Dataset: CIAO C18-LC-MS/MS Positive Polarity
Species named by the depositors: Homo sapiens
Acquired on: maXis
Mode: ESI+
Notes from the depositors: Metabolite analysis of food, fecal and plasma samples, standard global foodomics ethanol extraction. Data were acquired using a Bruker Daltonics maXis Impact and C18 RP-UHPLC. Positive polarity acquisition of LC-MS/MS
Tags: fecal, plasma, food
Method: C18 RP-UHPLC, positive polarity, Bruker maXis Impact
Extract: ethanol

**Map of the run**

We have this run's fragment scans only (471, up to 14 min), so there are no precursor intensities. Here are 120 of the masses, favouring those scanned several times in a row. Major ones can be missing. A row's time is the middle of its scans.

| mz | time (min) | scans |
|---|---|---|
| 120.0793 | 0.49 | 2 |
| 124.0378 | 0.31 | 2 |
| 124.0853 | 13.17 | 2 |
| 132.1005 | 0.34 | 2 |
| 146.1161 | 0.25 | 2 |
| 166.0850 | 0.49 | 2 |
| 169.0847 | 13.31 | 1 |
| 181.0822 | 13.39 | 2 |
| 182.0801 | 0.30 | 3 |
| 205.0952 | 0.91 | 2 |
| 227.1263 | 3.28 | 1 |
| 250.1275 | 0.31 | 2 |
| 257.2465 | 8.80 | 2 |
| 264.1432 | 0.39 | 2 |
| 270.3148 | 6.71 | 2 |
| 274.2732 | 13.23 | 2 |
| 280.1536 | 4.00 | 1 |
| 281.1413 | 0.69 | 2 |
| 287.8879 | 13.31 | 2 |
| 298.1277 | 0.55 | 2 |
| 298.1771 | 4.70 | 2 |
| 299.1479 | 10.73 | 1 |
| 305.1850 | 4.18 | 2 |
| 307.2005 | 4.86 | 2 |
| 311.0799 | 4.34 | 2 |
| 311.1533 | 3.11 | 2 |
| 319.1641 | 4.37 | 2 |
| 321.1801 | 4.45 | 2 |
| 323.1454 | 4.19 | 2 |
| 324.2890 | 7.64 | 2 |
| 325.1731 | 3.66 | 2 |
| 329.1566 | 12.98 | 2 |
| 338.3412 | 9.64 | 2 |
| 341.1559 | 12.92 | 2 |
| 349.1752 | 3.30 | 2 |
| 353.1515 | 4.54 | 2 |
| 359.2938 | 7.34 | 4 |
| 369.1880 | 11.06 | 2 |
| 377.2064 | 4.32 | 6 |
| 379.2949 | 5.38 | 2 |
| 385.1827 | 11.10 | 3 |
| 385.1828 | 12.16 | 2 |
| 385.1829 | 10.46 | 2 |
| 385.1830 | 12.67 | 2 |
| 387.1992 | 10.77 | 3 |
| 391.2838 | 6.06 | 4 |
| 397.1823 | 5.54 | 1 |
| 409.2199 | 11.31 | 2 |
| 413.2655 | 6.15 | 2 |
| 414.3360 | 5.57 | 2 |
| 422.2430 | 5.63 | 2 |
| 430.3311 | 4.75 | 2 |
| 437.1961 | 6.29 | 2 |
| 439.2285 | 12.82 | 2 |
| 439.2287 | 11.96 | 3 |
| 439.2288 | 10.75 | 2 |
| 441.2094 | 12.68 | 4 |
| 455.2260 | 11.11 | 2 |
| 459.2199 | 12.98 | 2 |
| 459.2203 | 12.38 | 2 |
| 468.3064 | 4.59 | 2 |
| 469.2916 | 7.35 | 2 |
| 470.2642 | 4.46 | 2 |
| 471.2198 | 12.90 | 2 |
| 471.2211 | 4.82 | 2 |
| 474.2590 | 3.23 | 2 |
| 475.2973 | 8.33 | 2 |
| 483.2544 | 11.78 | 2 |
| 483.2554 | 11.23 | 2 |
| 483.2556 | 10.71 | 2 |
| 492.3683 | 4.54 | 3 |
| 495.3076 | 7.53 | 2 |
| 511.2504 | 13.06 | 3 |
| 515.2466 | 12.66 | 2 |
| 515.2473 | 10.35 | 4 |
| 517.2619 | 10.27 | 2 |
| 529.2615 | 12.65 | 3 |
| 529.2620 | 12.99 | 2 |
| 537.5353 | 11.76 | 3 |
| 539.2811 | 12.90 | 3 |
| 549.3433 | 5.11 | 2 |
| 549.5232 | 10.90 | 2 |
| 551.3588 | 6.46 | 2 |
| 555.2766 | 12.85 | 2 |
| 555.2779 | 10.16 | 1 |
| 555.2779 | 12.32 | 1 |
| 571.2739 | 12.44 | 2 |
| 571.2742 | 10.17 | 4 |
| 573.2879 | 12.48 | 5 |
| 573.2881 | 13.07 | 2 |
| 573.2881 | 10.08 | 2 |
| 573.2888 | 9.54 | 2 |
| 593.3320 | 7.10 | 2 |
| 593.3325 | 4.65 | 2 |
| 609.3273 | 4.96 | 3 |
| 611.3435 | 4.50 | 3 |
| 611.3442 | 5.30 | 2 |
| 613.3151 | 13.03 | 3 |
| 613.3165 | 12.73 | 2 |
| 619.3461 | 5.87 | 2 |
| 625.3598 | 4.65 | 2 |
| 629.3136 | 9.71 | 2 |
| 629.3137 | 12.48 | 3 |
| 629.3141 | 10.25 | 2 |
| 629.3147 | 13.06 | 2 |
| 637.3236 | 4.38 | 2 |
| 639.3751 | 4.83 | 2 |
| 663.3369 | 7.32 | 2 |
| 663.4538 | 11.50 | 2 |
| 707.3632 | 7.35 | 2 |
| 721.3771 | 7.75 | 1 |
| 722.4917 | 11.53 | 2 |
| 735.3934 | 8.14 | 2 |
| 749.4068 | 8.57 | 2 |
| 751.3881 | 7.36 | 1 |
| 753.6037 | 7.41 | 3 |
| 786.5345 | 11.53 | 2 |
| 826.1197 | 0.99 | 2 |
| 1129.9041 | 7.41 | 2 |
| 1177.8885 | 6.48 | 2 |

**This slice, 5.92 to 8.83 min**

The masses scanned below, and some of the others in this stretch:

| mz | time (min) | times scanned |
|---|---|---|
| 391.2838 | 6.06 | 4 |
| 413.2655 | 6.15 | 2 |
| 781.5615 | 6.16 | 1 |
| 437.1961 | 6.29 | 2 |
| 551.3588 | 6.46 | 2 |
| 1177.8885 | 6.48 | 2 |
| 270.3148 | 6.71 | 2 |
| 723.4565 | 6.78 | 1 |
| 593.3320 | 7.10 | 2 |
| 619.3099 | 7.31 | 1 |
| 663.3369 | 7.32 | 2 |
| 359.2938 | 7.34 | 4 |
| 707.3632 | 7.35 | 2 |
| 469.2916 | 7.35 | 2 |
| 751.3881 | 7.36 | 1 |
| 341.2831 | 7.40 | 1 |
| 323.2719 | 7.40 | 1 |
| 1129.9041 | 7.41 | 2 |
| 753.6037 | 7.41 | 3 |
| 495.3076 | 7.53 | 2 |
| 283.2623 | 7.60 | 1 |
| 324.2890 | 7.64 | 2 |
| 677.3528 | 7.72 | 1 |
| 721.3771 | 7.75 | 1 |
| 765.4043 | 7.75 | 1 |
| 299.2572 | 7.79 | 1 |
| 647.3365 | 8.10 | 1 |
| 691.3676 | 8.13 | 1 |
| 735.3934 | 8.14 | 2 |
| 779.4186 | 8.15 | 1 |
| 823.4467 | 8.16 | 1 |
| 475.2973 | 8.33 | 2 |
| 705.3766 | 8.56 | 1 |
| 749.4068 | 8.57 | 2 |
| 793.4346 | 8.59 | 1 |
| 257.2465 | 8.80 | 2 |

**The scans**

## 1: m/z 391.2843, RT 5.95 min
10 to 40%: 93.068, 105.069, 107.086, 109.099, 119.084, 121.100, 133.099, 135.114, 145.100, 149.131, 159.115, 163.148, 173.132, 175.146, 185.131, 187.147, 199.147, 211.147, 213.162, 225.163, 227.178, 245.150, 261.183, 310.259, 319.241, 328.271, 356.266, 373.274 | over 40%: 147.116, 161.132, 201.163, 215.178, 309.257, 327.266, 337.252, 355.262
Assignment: The ion is C24H39O4+. Class: Steroids and steroid derivatives.
Peak formulas, by exact mass:
  m/z 93.068 C7H9+
  m/z 105.069 C8H9+
  m/z 119.084 C9H11+
  m/z 121.100 C9H13+
  m/z 133.099 C10H13+
  m/z 145.100 C11H13+
  m/z 147.116 C11H15+
  m/z 149.131 C11H17+
  m/z 159.115 C12H15+
  m/z 161.132 C12H17+
  m/z 173.132 C13H17+
  m/z 175.146 C13H19+
  m/z 185.131 C14H17+
  m/z 187.147 C14H19+
  m/z 199.147 C15H19+
  m/z 211.147 C16H19+
  m/z 213.162 C16H21+
  m/z 215.178 C16H23+
  m/z 227.178 C17H23+
  m/z 245.150 C16H21O2+
  m/z 261.183 C17H25O2+
  m/z 319.241 C24H31+
  m/z 327.266 C23H35O+ loss of CH2O2 + H2O

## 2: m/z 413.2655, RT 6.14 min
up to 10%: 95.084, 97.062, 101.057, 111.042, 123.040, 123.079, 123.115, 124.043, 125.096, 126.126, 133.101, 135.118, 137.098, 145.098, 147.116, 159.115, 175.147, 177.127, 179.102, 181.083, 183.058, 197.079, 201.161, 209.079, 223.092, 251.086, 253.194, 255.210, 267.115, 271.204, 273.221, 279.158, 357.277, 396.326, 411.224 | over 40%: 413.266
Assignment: Fragments with one fitting formula: 159.115 C12H15+, 147.116 C11H15+, 133.101 C10H13+, 126.126 C8H16N+, 125.096 C8H13O+, 95.084 C7H11+.

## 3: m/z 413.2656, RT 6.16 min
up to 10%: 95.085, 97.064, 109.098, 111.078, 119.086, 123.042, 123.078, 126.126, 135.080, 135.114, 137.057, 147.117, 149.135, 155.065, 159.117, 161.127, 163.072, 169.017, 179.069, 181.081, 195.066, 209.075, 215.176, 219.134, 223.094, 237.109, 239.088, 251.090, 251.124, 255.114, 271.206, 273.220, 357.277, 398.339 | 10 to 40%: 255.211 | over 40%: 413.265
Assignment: Fragments with one fitting formula: 135.080 C9H11O+, 126.126 C8H16N+, 97.064 C6H9O+, 95.085 C7H11+.

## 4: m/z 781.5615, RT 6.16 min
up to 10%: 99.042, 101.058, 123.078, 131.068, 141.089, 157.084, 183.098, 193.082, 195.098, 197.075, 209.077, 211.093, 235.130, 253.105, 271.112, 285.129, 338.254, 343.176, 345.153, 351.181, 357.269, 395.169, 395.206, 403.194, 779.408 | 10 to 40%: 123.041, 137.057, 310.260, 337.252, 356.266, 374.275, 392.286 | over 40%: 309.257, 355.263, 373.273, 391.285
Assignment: The ion is C48H77O8+. This scan alone may not settle the call.

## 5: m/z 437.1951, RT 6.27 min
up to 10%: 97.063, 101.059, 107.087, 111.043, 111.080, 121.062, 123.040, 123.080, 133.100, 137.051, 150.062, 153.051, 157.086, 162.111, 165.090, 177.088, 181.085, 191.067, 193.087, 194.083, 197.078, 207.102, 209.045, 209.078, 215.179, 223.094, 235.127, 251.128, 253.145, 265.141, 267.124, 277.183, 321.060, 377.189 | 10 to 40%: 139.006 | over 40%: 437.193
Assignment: Fragments with one fitting formula: 133.100 C10H13+, 111.080 C7H11O+.

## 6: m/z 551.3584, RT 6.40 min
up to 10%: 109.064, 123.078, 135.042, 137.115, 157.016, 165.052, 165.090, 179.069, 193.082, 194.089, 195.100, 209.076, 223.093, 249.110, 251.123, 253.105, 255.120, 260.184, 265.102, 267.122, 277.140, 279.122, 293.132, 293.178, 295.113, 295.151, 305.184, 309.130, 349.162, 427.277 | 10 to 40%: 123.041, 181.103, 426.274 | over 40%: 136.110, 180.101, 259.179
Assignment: Fragments with one fitting formula: 136.110 C9H14N+, 109.064 C7H9O+.

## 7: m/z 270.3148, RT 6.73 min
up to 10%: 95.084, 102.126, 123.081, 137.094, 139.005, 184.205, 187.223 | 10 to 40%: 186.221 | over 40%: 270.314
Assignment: The ion is C18H40N+. This scan alone may not settle the call.
Peak formulas, by exact mass:
  m/z 102.126 C6H16N+
  m/z 184.205 C12H26N+ loss of C6H14
  m/z 186.221 C12H28N+ loss of C6H12
  m/z 270.314 C18H40N+ (precursor)

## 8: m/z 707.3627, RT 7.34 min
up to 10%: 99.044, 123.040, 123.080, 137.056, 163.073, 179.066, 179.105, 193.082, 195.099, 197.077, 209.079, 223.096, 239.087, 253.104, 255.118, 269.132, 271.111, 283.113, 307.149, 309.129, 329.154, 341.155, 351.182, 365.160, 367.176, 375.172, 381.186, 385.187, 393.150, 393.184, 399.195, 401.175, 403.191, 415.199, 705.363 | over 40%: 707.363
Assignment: Fragments with one fitting formula: 99.044 C5H7O2+.

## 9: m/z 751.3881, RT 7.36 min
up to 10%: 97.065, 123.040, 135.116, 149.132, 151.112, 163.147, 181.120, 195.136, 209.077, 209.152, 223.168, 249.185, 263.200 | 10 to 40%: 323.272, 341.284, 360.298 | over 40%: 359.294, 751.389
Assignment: Fragments with one fitting formula: 149.132 C11H17+, 135.116 C10H15+.

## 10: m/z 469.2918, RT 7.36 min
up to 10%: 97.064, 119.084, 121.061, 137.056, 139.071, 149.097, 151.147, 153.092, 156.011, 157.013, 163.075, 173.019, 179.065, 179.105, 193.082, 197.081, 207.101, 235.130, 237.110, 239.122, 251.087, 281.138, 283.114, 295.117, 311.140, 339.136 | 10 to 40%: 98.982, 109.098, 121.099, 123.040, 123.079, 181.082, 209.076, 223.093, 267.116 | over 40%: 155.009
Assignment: Likely the lipid LPG O-16:1 (C22H45O8P, [M+H]+).
Peak formulas, by exact mass:
  m/z 97.064 C6H9O+
  m/z 98.982 H4O4P+
  m/z 119.084 C9H11+
  m/z 121.099 C9H13+
  m/z 151.147 C11H19+
  m/z 155.009 C3H8O5P+
  m/z 173.019 C3H10O6P+
  m/z 179.105 C11H15O2+
  m/z 207.101 C12H15O3+
  m/z 235.130 C14H19O3+

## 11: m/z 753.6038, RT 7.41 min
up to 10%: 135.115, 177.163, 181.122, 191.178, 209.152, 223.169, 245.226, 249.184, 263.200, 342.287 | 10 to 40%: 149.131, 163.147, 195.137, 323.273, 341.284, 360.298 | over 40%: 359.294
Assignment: The ion is C48H81O6+. This scan alone may not settle the call.

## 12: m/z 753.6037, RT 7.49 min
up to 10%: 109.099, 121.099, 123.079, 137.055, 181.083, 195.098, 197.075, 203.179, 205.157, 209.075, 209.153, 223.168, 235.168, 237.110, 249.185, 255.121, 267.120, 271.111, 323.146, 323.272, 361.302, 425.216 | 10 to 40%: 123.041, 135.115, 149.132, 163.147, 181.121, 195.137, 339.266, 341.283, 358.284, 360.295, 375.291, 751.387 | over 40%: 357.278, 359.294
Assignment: The ion is C48H81O6+. This scan alone may not settle the call.

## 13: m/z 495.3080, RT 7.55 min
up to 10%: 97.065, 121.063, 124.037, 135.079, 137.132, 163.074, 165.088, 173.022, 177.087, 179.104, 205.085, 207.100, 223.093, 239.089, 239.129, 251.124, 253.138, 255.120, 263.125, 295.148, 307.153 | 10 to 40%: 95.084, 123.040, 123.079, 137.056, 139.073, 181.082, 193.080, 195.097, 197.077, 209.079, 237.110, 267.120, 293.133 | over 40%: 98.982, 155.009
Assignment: C24H48O8P+; most likely C24H47O8P as [M+H]+. No structure assigned. Class: Glycerophospholipids. This scan alone may not settle the call.
Peak formulas, by exact mass:
  m/z 95.084 C7H11+
  m/z 98.982 H4O4P+
  m/z 121.063 C8H9O+
  m/z 135.079 C9H11O+
  m/z 155.009 C3H8O5P+
  m/z 163.074 C10H11O2+
  m/z 205.085 C12H13O3+
  m/z 207.100 C12H15O3+
  m/z 223.093 C12H15O4+
  m/z 239.089 C12H15O5+
  m/z 263.125 C15H19O4+
  m/z 267.120 C14H19O5+

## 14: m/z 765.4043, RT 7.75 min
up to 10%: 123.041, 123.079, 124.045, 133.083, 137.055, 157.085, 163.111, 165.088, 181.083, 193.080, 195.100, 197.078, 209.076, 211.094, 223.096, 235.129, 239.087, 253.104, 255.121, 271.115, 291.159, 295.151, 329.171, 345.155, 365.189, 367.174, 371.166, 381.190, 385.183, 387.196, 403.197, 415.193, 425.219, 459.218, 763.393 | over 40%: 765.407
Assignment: Fragments with one fitting formula: 163.111 C11H15O+, 157.085 C8H13O3+.

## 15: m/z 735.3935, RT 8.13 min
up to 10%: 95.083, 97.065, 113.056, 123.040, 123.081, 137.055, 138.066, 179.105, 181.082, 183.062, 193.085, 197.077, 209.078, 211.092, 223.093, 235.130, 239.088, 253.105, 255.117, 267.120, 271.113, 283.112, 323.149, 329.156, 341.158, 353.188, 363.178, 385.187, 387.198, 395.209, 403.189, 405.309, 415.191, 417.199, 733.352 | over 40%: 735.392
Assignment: Fragments with one fitting formula: 97.065 C6H9O+.

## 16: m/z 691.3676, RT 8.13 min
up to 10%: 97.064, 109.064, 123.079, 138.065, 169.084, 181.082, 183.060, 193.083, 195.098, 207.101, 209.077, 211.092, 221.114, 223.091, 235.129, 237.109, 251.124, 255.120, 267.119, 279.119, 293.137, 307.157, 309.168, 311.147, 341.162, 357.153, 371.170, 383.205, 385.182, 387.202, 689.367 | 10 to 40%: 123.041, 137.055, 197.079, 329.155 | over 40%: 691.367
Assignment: Fragments with one fitting formula: 97.064 C6H9O+.

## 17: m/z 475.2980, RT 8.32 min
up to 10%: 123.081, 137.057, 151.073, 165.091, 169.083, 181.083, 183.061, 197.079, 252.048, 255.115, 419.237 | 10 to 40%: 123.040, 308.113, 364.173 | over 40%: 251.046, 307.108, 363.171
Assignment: Ion formula probably C28H44O4P+. This scan alone may not settle the call.

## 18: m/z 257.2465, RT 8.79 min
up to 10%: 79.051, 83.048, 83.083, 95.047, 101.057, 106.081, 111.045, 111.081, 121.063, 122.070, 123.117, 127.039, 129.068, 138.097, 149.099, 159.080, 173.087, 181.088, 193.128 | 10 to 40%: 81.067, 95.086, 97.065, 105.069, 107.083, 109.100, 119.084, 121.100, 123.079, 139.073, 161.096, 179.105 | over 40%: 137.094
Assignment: Ion formula probably C16H33O2+. May be an in-source fragment. Some main peaks are unassigned, so the spectrum may be mixed.

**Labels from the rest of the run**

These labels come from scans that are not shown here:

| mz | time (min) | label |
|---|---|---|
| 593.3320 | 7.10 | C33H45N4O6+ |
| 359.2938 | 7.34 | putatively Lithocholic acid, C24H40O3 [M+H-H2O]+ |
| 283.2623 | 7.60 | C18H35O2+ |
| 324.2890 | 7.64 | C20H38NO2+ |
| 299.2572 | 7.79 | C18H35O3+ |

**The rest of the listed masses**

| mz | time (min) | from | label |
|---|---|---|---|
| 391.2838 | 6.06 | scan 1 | C24H39O4+ |
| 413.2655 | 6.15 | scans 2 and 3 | no label |
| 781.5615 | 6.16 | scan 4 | probably C48H77O8+ |
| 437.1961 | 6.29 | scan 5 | no label |
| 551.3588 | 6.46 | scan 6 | no label |
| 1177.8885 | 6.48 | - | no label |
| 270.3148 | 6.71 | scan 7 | probably C18H40N+ |
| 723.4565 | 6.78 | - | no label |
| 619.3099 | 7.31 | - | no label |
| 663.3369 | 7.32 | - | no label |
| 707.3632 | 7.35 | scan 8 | no label |
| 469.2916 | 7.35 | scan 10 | likely LPG O-16:1, C22H45O8P [M+H]+ |
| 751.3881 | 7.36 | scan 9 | no label |
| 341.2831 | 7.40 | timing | probably [M+H-2H2O]+ of the molecule that gives 359.2938 (putatively Lithocholic acid) |
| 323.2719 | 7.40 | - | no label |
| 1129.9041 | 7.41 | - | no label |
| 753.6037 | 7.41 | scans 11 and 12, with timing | probably [2M+H]+ of the molecule that gives 359.2938 (putatively Lithocholic acid) |
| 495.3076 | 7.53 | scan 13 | probably C24H47O8P [M+H]+ |
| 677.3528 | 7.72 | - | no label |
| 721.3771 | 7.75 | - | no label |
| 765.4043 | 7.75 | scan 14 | no label |
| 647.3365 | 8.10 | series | likely an ethoxylated polymer, one of a series with steps of C2H4O |
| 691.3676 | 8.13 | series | likely an ethoxylated polymer, one of a series with steps of C2H4O |
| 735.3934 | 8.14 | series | likely an ethoxylated polymer, one of a series with steps of C2H4O |
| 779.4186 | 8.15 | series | likely an ethoxylated polymer, one of a series with steps of C2H4O |
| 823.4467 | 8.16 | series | likely an ethoxylated polymer, one of a series with steps of C2H4O |
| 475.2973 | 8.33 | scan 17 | tentatively C28H44O4P+ |
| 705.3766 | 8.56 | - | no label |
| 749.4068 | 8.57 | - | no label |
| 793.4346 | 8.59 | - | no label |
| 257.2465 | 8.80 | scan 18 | tentatively C16H33O2+ (the spectrum may be mixed) |

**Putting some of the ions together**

- At 7.34 min, 3 masses probably come from one molecule, putatively Lithocholic acid (C24H40O3): 359.2938 [M+H-H2O]+, 341.2831 [M+H-2H2O]+ and 753.6037 [2M+H]+.